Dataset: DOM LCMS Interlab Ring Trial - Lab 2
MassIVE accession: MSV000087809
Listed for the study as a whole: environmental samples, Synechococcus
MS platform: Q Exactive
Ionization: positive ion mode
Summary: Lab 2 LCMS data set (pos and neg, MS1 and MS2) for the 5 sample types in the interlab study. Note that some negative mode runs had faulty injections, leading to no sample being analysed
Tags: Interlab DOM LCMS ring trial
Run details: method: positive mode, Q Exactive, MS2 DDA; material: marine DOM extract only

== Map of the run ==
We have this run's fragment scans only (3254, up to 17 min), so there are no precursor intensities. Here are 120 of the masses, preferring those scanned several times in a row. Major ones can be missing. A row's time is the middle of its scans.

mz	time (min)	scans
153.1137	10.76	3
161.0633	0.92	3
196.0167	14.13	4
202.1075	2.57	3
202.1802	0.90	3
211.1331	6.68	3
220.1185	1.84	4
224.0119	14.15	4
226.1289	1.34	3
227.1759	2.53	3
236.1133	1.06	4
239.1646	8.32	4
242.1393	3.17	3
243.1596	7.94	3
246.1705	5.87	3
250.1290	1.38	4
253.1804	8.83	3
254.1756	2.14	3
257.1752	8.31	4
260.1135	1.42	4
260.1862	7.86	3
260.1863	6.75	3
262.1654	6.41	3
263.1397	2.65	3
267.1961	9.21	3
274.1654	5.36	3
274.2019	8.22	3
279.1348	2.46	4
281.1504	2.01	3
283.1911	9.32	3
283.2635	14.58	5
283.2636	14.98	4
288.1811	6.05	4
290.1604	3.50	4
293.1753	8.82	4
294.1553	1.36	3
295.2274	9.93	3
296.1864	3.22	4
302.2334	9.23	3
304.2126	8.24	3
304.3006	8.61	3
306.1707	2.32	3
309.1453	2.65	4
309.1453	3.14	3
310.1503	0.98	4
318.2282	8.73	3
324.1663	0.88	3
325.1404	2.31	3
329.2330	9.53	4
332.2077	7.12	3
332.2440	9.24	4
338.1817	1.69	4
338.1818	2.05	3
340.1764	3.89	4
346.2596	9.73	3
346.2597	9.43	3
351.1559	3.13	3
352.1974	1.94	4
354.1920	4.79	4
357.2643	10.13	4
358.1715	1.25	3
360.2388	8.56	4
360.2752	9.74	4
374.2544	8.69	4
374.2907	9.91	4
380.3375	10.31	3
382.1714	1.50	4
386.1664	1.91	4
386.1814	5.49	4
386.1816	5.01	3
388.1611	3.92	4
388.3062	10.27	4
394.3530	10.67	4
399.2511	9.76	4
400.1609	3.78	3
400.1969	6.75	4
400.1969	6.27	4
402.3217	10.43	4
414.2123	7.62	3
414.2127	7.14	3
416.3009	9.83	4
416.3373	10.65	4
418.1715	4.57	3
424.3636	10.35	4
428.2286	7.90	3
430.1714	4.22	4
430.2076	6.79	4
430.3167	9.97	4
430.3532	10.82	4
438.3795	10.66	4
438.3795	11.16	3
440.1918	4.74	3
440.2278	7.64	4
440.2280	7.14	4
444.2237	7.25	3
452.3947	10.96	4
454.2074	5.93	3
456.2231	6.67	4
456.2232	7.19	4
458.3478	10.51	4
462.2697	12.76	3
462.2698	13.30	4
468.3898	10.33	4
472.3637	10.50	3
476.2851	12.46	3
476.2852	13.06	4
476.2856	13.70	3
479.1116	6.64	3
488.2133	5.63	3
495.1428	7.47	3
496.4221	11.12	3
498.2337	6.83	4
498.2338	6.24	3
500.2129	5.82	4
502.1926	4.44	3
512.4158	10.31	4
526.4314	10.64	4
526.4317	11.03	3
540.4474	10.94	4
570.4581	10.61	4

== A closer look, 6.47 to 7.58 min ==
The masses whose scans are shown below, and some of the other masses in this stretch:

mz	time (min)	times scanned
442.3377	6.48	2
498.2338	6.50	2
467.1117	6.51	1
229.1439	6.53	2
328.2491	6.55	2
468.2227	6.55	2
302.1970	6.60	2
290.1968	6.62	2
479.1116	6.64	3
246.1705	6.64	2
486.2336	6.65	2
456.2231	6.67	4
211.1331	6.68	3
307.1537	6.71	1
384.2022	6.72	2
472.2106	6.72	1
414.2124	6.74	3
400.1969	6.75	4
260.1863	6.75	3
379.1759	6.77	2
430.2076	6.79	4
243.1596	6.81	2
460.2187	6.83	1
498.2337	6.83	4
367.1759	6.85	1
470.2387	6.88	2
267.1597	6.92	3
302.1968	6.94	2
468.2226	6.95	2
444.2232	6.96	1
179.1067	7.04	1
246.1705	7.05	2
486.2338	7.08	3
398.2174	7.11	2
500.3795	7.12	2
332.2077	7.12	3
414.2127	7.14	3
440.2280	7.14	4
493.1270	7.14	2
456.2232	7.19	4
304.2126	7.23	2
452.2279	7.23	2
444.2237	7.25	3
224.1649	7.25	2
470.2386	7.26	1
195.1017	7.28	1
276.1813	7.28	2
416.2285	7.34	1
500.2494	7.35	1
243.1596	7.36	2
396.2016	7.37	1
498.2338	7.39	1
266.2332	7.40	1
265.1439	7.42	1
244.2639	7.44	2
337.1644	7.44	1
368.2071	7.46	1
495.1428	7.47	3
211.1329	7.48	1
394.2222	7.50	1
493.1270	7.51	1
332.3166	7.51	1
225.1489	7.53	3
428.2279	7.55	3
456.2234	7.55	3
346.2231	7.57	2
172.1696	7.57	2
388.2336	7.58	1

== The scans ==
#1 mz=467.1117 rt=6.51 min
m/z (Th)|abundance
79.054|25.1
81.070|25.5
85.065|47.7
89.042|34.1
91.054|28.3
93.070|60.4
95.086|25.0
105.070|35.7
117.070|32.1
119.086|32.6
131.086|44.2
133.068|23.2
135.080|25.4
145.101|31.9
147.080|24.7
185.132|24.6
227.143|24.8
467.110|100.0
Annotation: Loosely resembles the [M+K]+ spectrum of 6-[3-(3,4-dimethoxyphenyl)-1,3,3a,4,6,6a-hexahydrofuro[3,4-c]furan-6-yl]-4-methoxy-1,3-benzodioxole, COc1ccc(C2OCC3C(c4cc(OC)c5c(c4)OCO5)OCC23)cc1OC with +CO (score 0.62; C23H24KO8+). Candidate ion formulas, none certain: C20H23N2O9S+, score 0.18. By mass alone: 145.101 C11H13+, 131.086 C10H11+, 119.086 C9H11+, 117.070 C9H9+, 105.070 C8H9+, 95.086 C7H11+, 93.070 C7H9+, 91.054 C7H7+, 85.065 C5H9O+, 81.070 C6H9+, 79.054 C6H7+. Commonly read as 91.054 (benzyl or tropylium), though other structures fit.

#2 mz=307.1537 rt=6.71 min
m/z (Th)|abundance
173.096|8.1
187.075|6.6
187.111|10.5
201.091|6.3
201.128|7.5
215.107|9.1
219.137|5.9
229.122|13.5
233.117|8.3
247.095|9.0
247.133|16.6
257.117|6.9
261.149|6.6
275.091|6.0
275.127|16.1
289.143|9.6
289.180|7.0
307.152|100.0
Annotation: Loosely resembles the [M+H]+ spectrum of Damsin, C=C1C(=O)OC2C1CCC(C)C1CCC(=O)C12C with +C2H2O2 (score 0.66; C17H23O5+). Candidate ion formulas, none certain: C17H23O5+, score 0.89. If right, neutral C17H22O5, [M+H]+. Under C17H23O5+: fragments: 289.143 C17H21O4+, 275.127 C16H19O4+, 261.149 C16H21O3+, 257.117 C16H17O3+, 247.133 C15H19O3+, 233.117 C14H17O3+, 229.122 C15H17O2+, 219.137 C14H19O2+, 215.107 C14H15O2+, 201.128 C14H17O+, 201.091 C13H13O2+, 187.111 C13H15O+, 187.075 C12H11O2+, 173.096 C12H13O+. Mass differences fit H2O to 289.143, CH4O to 275.127, CH2O2 to 261.149, C2H4O2 to 247.133.

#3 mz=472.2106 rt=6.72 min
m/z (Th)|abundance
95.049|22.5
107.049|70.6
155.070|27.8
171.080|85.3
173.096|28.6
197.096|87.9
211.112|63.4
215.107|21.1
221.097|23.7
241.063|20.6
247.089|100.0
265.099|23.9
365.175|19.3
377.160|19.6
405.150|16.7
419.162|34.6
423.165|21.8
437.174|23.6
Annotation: C23H35ClNO7+; most likely C23H31ClO7 as [M+NH4]+. No structure assigned.
Assigned peaks: m/z 437.174 C23H30ClO6+ | m/z 419.162 C23H28ClO5+ | m/z 377.160 C17H28ClNO6+• | m/z 265.099 C15H18ClO2+ | m/z 247.089 C15H16ClO+ | m/z 241.063 C12H14ClO3+ | m/z 221.097 C16H13O+ | m/z 215.107 C14H15O2+ | m/z 211.112 C15H15O+ | m/z 197.096 C14H13O+ | m/z 173.096 C12H13O+ | m/z 171.080 C12H11O+ | m/z 155.070 C8H11O3+ | m/z 107.049 C7H7O+ | m/z 95.049 C6H7O+

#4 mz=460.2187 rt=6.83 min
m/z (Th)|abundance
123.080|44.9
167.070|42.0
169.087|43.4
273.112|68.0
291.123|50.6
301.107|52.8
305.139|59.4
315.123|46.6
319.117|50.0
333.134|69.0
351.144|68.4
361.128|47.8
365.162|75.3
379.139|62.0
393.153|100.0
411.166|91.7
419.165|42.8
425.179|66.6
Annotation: C21H34NO10+; most likely C21H30O10 as [M+NH4]+. No structure assigned.
Assigned peaks: m/z 425.179 C21H29O9+ | m/z 411.166 C20H27O9+ | m/z 379.139 C19H23O8+ | m/z 361.128 C19H21O7+ | m/z 351.144 C18H23O7+ | m/z 333.134 C18H21O6+ | m/z 315.123 C18H19O5+ | m/z 169.087 C9H13O3+ | m/z 167.070 C9H11O3+

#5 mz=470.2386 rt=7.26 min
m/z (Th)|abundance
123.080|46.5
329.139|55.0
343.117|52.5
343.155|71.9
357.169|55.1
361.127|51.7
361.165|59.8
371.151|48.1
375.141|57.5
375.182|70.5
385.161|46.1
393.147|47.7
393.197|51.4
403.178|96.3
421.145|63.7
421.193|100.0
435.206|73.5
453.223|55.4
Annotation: C23H36NO9+; most likely C23H32O9 as [M+NH4]+. No structure assigned.

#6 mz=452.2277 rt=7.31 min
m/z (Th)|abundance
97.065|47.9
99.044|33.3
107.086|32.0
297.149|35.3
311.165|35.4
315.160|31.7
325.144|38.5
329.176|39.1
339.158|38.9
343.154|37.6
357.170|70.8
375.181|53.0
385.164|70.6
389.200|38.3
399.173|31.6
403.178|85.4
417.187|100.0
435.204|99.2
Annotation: C23H34NO8+; most likely C23H30O8 as [M+NH4]+. No structure assigned.
Assigned peaks: m/z 385.164 C22H25O6+ | m/z 375.181 C21H27O6+ | m/z 357.170 C21H25O5+ | m/z 343.154 C20H23O5+ | m/z 339.158 C21H23O4+ | m/z 329.176 C20H25O4+ | m/z 325.144 C20H21O4+ | m/z 315.160 C19H23O4+ | m/z 311.165 C20H23O3+ | m/z 107.086 C8H11+ | m/z 99.044 C5H7O2+ | m/z 97.065 C6H9O+

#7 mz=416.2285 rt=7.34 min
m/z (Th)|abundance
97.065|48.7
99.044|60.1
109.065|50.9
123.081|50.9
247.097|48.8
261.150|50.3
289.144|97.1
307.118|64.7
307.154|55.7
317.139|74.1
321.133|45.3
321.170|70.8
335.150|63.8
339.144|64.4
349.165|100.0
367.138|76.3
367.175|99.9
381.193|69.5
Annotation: Tentative composition C20H34NO8+.
Assigned peaks: m/z 367.175 C19H27O7+ | m/z 349.165 C19H25O6+ | m/z 339.144 C17H23O7+ | m/z 335.150 C18H23O6+ | m/z 321.170 C18H25O5+ | m/z 321.133 C17H21O6+ | m/z 317.139 C18H21O5+ | m/z 307.154 C17H23O5+ | m/z 289.144 C17H21O4+ | m/z 109.065 C7H9O+ | m/z 99.044 C5H7O2+ | m/z 97.065 C6H9O+

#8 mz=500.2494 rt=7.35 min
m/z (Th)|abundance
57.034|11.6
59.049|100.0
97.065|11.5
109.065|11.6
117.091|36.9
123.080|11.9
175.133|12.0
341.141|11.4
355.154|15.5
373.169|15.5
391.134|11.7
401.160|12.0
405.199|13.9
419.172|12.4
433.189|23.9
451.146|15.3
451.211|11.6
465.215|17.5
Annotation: Tentative composition C24H38NO10+. This scan alone may not settle the call.
Assigned peaks: m/z 419.172 C22H27O8+ | m/z 405.199 C18H31NO9+• | m/z 401.160 C22H25O7+ | m/z 355.154 C21H23O5+ | m/z 175.133 C9H19O3+ | m/z 117.091 C6H13O2+ | m/z 109.065 C7H9O+ | m/z 97.065 C6H9O+ | m/z 59.049 C3H7O+ | m/z 57.034 C3H5O+

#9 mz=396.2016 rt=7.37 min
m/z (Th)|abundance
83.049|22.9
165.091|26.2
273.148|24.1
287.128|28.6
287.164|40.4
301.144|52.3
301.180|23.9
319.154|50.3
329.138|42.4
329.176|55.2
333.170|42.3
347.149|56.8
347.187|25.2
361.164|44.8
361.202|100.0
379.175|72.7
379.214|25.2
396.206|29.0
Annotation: Tentative composition C20H30NO7+. This ion alone may not settle the call.
Assigned peaks: m/z 396.206 C20H30NO7+ (precursor) | m/z 379.175 C20H27O7+ | m/z 361.164 C20H25O6+ | m/z 347.149 C19H23O6+ | m/z 333.170 C19H25O5+ | m/z 329.138 C19H21O5+ | m/z 319.154 C18H23O5+ | m/z 301.180 C19H25O3+ | m/z 301.144 C18H21O4+ | m/z 287.164 C18H23O3+ | m/z 287.128 C17H19O4+ | m/z 273.148 C17H21O3+ | m/z 165.091 C10H13O2+ | m/z 83.049 C5H7O+

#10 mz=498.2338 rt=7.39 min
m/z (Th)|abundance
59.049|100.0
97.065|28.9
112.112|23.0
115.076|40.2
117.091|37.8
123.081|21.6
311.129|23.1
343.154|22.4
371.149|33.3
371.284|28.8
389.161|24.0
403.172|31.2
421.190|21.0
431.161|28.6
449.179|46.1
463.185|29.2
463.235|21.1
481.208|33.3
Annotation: Tentative composition C24H36NO10+.
Assigned peaks: m/z 481.208 C24H33O10+ | m/z 389.161 C21H25O7+ | m/z 371.149 C21H23O6+ | m/z 117.091 C6H13O2+ | m/z 115.076 C6H11O2+ | m/z 97.065 C6H9O+ | m/z 59.049 C3H7O+

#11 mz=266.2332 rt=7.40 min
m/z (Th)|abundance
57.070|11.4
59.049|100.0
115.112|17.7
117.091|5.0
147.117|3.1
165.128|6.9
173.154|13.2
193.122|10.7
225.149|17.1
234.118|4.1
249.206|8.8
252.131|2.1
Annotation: [M+NH4]+ of C13H28O4; a weak lead is Tri(propylene glycol) butyl ether, CCCCOCC(C)OCC(C)OCC(C)O or something close to it. Likely class: Organooxygen compounds.
Assigned peaks: m/z 249.206 C13H29O4+ | m/z 173.154 C10H21O2+ | m/z 117.091 C6H13O2+ | m/z 115.112 C7H15O+ | m/z 59.049 C3H7O+ | m/z 57.070 C4H9+
Ranked candidates for C13H28O4 [M+NH4]+: 36% Tri(propylene glycol) butyl ether, CCCCOCC(C)OCC(C)OCC(C)O | 14% 3-[3-(3-butoxypropoxy)propoxy]propan-1-ol, CCCCOCCCOCCCOCCCO | 50% other

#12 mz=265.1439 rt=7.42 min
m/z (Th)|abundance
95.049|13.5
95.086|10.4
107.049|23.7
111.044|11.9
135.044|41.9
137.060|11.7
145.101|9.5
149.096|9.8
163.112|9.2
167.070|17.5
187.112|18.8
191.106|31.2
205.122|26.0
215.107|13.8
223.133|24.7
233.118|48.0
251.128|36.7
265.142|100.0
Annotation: Ion formula C15H21O4+; adduct and structure open.
Assigned peaks: m/z 265.142 C15H21O4+ (precursor) | m/z 251.128 C14H19O4+ | m/z 233.118 C14H17O3+ | m/z 223.133 C13H19O3+ | m/z 215.107 C14H15O2+ | m/z 205.122 C13H17O2+ | m/z 191.106 C12H15O2+ | m/z 187.112 C13H15O+ | m/z 167.070 C9H11O3+ | m/z 163.112 C11H15O+ | m/z 149.096 C10H13O+ | m/z 145.101 C11H13+ | m/z 137.060 C8H9O2+ | m/z 135.044 C8H7O2+ | m/z 111.044 C6H7O2+ | m/z 107.049 C7H7O+ | m/z 95.086 C7H11+ | m/z 95.049 C6H7O+

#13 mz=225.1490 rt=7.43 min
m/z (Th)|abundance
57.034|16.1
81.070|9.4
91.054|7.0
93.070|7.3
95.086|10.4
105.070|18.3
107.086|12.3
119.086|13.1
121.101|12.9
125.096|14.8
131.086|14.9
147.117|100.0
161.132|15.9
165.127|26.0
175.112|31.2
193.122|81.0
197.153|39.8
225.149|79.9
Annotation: Ion formula C13H21O3+; adduct and structure open.
Assigned peaks: m/z 225.149 C13H21O3+ (precursor) | m/z 197.153 C12H21O2+ | m/z 193.122 C12H17O2+ | m/z 175.112 C12H15O+ | m/z 165.127 C11H17O+ | m/z 161.132 C12H17+ | m/z 147.117 C11H15+ | m/z 131.086 C10H11+ | m/z 125.096 C8H13O+ | m/z 121.101 C9H13+ | m/z 119.086 C9H11+ | m/z 107.086 C8H11+ | m/z 105.070 C8H9+ | m/z 95.086 C7H11+ | m/z 93.070 C7H9+ | m/z 91.054 C7H7+ | m/z 81.070 C6H9+ | m/z 57.034 C3H5O+

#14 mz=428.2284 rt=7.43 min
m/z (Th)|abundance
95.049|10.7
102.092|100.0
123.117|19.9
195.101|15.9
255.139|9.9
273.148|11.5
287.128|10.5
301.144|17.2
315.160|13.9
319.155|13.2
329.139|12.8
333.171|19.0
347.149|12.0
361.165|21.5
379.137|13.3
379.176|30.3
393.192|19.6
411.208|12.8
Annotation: Ion formula C21H34NO8+; adduct and structure open.
Assigned peaks: m/z 393.192 C21H29O7+ | m/z 379.176 C20H27O7+ | m/z 361.165 C20H25O6+ | m/z 347.149 C19H23O6+ | m/z 333.171 C19H25O5+ | m/z 329.139 C19H21O5+ | m/z 319.155 C18H23O5+ | m/z 315.160 C19H23O4+ | m/z 301.144 C18H21O4+ | m/z 195.101 C11H15O3+ | m/z 123.117 C9H15+ | m/z 95.049 C6H7O+

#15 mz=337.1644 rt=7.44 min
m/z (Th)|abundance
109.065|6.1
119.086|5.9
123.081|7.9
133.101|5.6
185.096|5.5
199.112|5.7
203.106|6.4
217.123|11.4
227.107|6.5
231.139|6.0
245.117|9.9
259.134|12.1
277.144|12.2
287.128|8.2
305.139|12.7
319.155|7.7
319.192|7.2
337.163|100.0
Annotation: Ion formula C18H25O6+; adduct and structure open.
Assigned peaks: m/z 337.163 C18H25O6+ (precursor) | m/z 319.155 C18H23O5+ | m/z 305.139 C17H21O5+ | m/z 287.128 C17H19O4+ | m/z 277.144 C16H21O4+ | m/z 259.134 C16H19O3+ | m/z 245.117 C15H17O3+ | m/z 231.139 C15H19O2+ | m/z 227.107 C15H15O2+ | m/z 217.123 C14H17O2+ | m/z 203.106 C13H15O2+ | m/z 199.112 C14H15O+ | m/z 185.096 C13H13O+ | m/z 133.101 C10H13+ | m/z 119.086 C9H11+ | m/z 109.065 C7H9O+

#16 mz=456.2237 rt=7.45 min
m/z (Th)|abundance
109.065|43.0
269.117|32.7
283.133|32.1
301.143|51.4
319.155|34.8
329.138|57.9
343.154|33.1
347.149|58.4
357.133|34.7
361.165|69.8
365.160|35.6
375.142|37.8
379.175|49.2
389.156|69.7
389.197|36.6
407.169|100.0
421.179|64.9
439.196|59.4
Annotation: C22H34NO9+; most likely C22H30O9 as [M+NH4]+. No structure assigned.
Assigned peaks: m/z 439.196 C22H31O9+ | m/z 407.169 C21H27O8+ | m/z 379.175 C20H27O7+ | m/z 365.160 C19H25O7+ | m/z 361.165 C20H25O6+ | m/z 357.133 C20H21O6+ | m/z 347.149 C19H23O6+ | m/z 343.154 C20H23O5+ | m/z 329.138 C19H21O5+ | m/z 319.155 C18H23O5+ | m/z 109.065 C7H9O+

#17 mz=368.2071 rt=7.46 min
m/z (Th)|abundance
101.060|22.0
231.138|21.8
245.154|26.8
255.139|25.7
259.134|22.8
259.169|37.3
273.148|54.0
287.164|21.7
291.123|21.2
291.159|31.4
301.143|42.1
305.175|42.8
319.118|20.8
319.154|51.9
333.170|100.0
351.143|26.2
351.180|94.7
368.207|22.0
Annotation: C19H30NO6+; most likely C19H26O6 as [M+NH4]+. No structure assigned.
Assigned peaks: m/z 368.207 C19H30NO6+ (precursor) | m/z 351.180 C19H27O6+ | m/z 333.170 C19H25O5+ | m/z 319.154 C18H23O5+ | m/z 305.175 C18H25O4+ | m/z 301.143 C18H21O4+ | m/z 291.159 C17H23O4+ | m/z 291.123 C16H19O5+ | m/z 287.164 C18H23O3+ | m/z 273.148 C17H21O3+ | m/z 259.169 C17H23O2+ | m/z 259.134 C16H19O3+ | m/z 255.139 C17H19O2+ | m/z 245.154 C16H21O2+ | m/z 231.138 C15H19O2+ | m/z 101.060 C5H9O2+

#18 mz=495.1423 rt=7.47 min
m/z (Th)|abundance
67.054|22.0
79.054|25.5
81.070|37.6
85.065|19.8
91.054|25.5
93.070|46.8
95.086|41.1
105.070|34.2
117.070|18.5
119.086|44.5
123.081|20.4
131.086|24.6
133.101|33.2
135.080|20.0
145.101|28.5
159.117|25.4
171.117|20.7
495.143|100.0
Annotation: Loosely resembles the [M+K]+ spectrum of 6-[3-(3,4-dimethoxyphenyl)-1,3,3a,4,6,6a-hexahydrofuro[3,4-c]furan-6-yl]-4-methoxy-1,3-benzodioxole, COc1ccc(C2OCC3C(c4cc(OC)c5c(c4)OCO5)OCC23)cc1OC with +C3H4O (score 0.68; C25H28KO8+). Candidate ion formulas, none certain: C23H28O10P+, score 0.24; C30H23O7+, score 0.08. By mass alone: 171.117 C13H15+, 159.117 C12H15+, 145.101 C11H13+, 133.101 C10H13+, 131.086 C10H11+, 119.086 C9H11+, 117.070 C9H9+, 105.070 C8H9+, 95.086 C7H11+, 93.070 C7H9+, 91.054 C7H7+, 85.065 C5H9O+, 81.070 C6H9+, 79.054 C6H7+, 67.054 C5H7+. Commonly read as 91.054 (benzyl or tropylium), though other structures fit.

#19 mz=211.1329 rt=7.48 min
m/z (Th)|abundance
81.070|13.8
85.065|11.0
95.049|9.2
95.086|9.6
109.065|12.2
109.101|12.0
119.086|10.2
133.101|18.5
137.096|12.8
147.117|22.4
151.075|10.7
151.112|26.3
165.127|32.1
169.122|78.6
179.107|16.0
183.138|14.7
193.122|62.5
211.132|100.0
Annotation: C12H19O3+; most likely C12H18O3 as [M+H]+. No structure assigned.
Assigned peaks: m/z 211.132 C12H19O3+ (precursor) | m/z 193.122 C12H17O2+ | m/z 183.138 C11H19O2+ | m/z 179.107 C11H15O2+ | m/z 169.122 C10H17O2+ | m/z 165.127 C11H17O+ | m/z 151.112 C10H15O+ | m/z 151.075 C9H11O2+ | m/z 147.117 C11H15+ | m/z 137.096 C9H13O+ | m/z 133.101 C10H13+ | m/z 119.086 C9H11+ | m/z 109.101 C8H13+ | m/z 109.065 C7H9O+ | m/z 95.086 C7H11+ | m/z 95.049 C6H7O+ | m/z 85.065 C5H9O+ | m/z 81.070 C6H9+

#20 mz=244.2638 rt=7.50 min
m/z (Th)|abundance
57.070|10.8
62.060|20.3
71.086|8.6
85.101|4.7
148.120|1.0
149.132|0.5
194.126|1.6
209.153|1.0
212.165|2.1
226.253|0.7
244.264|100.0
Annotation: C15H34NO+; most likely C15H33NO as [M+H]+. No structure assigned.
Assigned peaks: m/z 244.264 C15H34NO+ (precursor) | m/z 85.101 C6H13+ | m/z 71.086 C5H11+ | m/z 62.060 C2H8NO+ | m/z 57.070 C4H9+
Ranked candidates for C15H33NO [M+H]+: 16% 2-(tridecan-2-ylamino)ethanol, CCCCCCCCCCCC(C)NCCO | 84% other

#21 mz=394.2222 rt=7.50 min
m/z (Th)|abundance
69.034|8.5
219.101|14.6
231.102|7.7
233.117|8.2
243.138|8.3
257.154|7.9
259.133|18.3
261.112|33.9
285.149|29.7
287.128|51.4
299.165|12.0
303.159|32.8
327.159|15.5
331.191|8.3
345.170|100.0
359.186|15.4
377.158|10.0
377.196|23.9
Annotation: C21H32NO6+; most likely C21H28O6 as [M+NH4]+. No structure assigned.
Assigned peaks: m/z 377.196 C21H29O6+ | m/z 359.186 C21H27O5+ | m/z 345.170 C20H25O5+ | m/z 331.191 C20H27O4+ | m/z 327.159 C20H23O4+ | m/z 303.159 C18H23O4+ | m/z 299.165 C19H23O3+ | m/z 285.149 C18H21O3+ | m/z 261.112 C15H17O4+ | m/z 259.133 C16H19O3+ | m/z 257.154 C17H21O2+ | m/z 243.138 C16H19O2+ | m/z 233.117 C14H17O3+ | m/z 231.102 C14H15O3+ | m/z 219.101 C13H15O3+ | m/z 69.034 C4H5O+

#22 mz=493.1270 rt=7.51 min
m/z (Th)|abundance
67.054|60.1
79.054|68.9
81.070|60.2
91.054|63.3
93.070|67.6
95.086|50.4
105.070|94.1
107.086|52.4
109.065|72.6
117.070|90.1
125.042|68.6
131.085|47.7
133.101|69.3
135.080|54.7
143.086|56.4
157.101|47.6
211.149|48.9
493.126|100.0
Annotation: Candidate ion formulas, none certain: C28H22NaO7+, score 0.10. By mass alone: 157.101 C12H13+, 143.086 C11H11+, 133.101 C10H13+, 131.085 C10H11+, 117.070 C9H9+, 109.065 C7H9O+, 107.086 C8H11+, 105.070 C8H9+, 95.086 C7H11+, 93.070 C7H9+, 91.054 C7H7+, 81.070 C6H9+, 79.054 C6H7+, 67.054 C5H7+. Commonly read as 91.054 (benzyl or tropylium), though other structures fit.

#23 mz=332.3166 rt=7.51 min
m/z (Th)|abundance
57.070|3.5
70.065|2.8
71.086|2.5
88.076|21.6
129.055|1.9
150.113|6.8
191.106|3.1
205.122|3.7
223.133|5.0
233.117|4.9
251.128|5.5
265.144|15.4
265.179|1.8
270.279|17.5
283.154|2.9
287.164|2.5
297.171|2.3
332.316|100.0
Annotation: C19H42NO3+; most likely C19H41NO3 as [M+H]+. No structure assigned.
Assigned peaks: m/z 332.316 C19H42NO3+ (precursor) | m/z 270.279 C17H36NO+ | m/z 150.113 C6H16NO3+ | m/z 88.076 C4H10NO+ | m/z 71.086 C5H11+ | m/z 70.065 C4H8N+ | m/z 57.070 C4H9+

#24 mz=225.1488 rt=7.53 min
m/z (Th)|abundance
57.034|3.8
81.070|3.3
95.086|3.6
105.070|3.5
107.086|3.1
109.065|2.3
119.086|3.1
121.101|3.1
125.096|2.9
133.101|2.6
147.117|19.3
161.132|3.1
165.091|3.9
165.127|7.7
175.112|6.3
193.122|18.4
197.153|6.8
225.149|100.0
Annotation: Ion formula C13H21O3+; adduct and structure open.
Assigned peaks: m/z 225.149 C13H21O3+ (precursor) | m/z 197.153 C12H21O2+ | m/z 193.122 C12H17O2+ | m/z 175.112 C12H15O+ | m/z 165.127 C11H17O+ | m/z 165.091 C10H13O2+ | m/z 161.132 C12H17+ | m/z 147.117 C11H15+ | m/z 133.101 C10H13+ | m/z 125.096 C8H13O+ | m/z 121.101 C9H13+ | m/z 119.086 C9H11+ | m/z 109.065 C7H9O+ | m/z 107.086 C8H11+ | m/z 105.070 C8H9+ | m/z 95.086 C7H11+ | m/z 81.070 C6H9+ | m/z 57.034 C3H5O+

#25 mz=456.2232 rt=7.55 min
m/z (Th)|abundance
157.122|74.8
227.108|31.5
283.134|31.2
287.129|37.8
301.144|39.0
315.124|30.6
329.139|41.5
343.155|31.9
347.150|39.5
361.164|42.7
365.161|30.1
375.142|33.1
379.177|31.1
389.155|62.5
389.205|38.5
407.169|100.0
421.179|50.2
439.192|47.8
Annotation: Ion formula C22H34NO9+; adduct and structure open.
Assigned peaks: m/z 407.169 C21H27O8+ | m/z 389.205 C18H31NO8+• | m/z 379.177 C20H27O7+ | m/z 375.142 C20H23O7+ | m/z 365.161 C19H25O7+ | m/z 361.164 C20H25O6+ | m/z 347.150 C19H23O6+ | m/z 343.155 C20H23O5+ | m/z 329.139 C19H21O5+ | m/z 227.108 C15H15O2+ | m/z 157.122 C9H17O2+

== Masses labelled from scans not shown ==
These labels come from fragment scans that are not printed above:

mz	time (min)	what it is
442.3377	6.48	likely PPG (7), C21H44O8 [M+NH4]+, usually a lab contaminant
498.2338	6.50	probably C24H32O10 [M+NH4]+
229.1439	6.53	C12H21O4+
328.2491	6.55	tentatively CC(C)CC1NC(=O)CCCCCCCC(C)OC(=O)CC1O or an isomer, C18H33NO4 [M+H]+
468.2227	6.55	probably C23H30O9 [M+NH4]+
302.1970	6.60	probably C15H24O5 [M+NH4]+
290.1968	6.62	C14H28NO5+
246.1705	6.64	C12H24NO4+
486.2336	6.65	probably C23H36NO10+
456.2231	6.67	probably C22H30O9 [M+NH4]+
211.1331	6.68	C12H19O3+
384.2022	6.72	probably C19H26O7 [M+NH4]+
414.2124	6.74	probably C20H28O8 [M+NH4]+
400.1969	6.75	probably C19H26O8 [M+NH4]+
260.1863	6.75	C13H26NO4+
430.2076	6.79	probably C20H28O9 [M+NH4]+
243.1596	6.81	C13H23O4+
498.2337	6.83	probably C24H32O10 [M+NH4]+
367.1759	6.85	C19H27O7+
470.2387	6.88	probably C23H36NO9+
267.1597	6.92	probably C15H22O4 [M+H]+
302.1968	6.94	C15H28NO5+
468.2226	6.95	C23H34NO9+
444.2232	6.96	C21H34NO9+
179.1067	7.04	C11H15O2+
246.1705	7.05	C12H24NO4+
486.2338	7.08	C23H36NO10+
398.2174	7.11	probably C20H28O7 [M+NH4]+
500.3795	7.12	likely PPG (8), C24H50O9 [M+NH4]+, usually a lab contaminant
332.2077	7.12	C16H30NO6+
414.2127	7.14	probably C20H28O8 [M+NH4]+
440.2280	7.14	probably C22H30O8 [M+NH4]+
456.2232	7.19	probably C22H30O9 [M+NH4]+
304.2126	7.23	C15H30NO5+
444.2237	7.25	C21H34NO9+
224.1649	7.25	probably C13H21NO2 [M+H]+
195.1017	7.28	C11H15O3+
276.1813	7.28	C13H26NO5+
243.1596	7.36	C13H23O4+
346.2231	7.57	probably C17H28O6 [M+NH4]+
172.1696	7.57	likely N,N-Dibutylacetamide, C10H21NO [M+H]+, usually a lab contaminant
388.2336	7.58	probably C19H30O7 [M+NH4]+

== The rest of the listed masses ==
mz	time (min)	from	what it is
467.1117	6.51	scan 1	unknown
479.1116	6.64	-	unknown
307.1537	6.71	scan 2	unknown
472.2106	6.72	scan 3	probably C23H31ClO7 [M+NH4]+
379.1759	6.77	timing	probably [M+H-H2O]+ of the molecule that gives 414.2124 (C20H28O8)
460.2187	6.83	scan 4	probably C21H30O10 [M+NH4]+
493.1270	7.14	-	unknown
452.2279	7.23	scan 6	probably C23H30O8 [M+NH4]+
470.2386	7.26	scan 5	probably C23H32O9 [M+NH4]+
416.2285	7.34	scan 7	tentatively C20H34NO8+
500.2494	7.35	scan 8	tentatively C24H38NO10+
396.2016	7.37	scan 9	tentatively C20H30NO7+
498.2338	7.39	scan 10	tentatively C24H36NO10+
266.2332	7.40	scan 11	tentatively Tri(propylene glycol) butyl ether or an isomer, C13H28O4 [M+NH4]+, usually a lab contaminant
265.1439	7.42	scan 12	C15H21O4+
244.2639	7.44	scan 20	probably C15H33NO [M+H]+
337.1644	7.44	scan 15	C18H25O6+
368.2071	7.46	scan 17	probably C19H26O6 [M+NH4]+
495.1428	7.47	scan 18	unknown
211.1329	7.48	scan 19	probably C12H18O3 [M+H]+
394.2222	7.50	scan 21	probably C21H28O6 [M+NH4]+
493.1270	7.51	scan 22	unknown
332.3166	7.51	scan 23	probably C19H41NO3 [M+H]+
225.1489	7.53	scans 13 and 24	C13H21O3+
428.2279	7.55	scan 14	C21H34NO8+
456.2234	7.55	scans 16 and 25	probably C22H30O9 [M+NH4]+

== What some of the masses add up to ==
- At 6.74 min, 2 masses probably come from one molecule, C20H28O8: 414.2124 [M+NH4]+ and 379.1759 [M+H-H2O]+.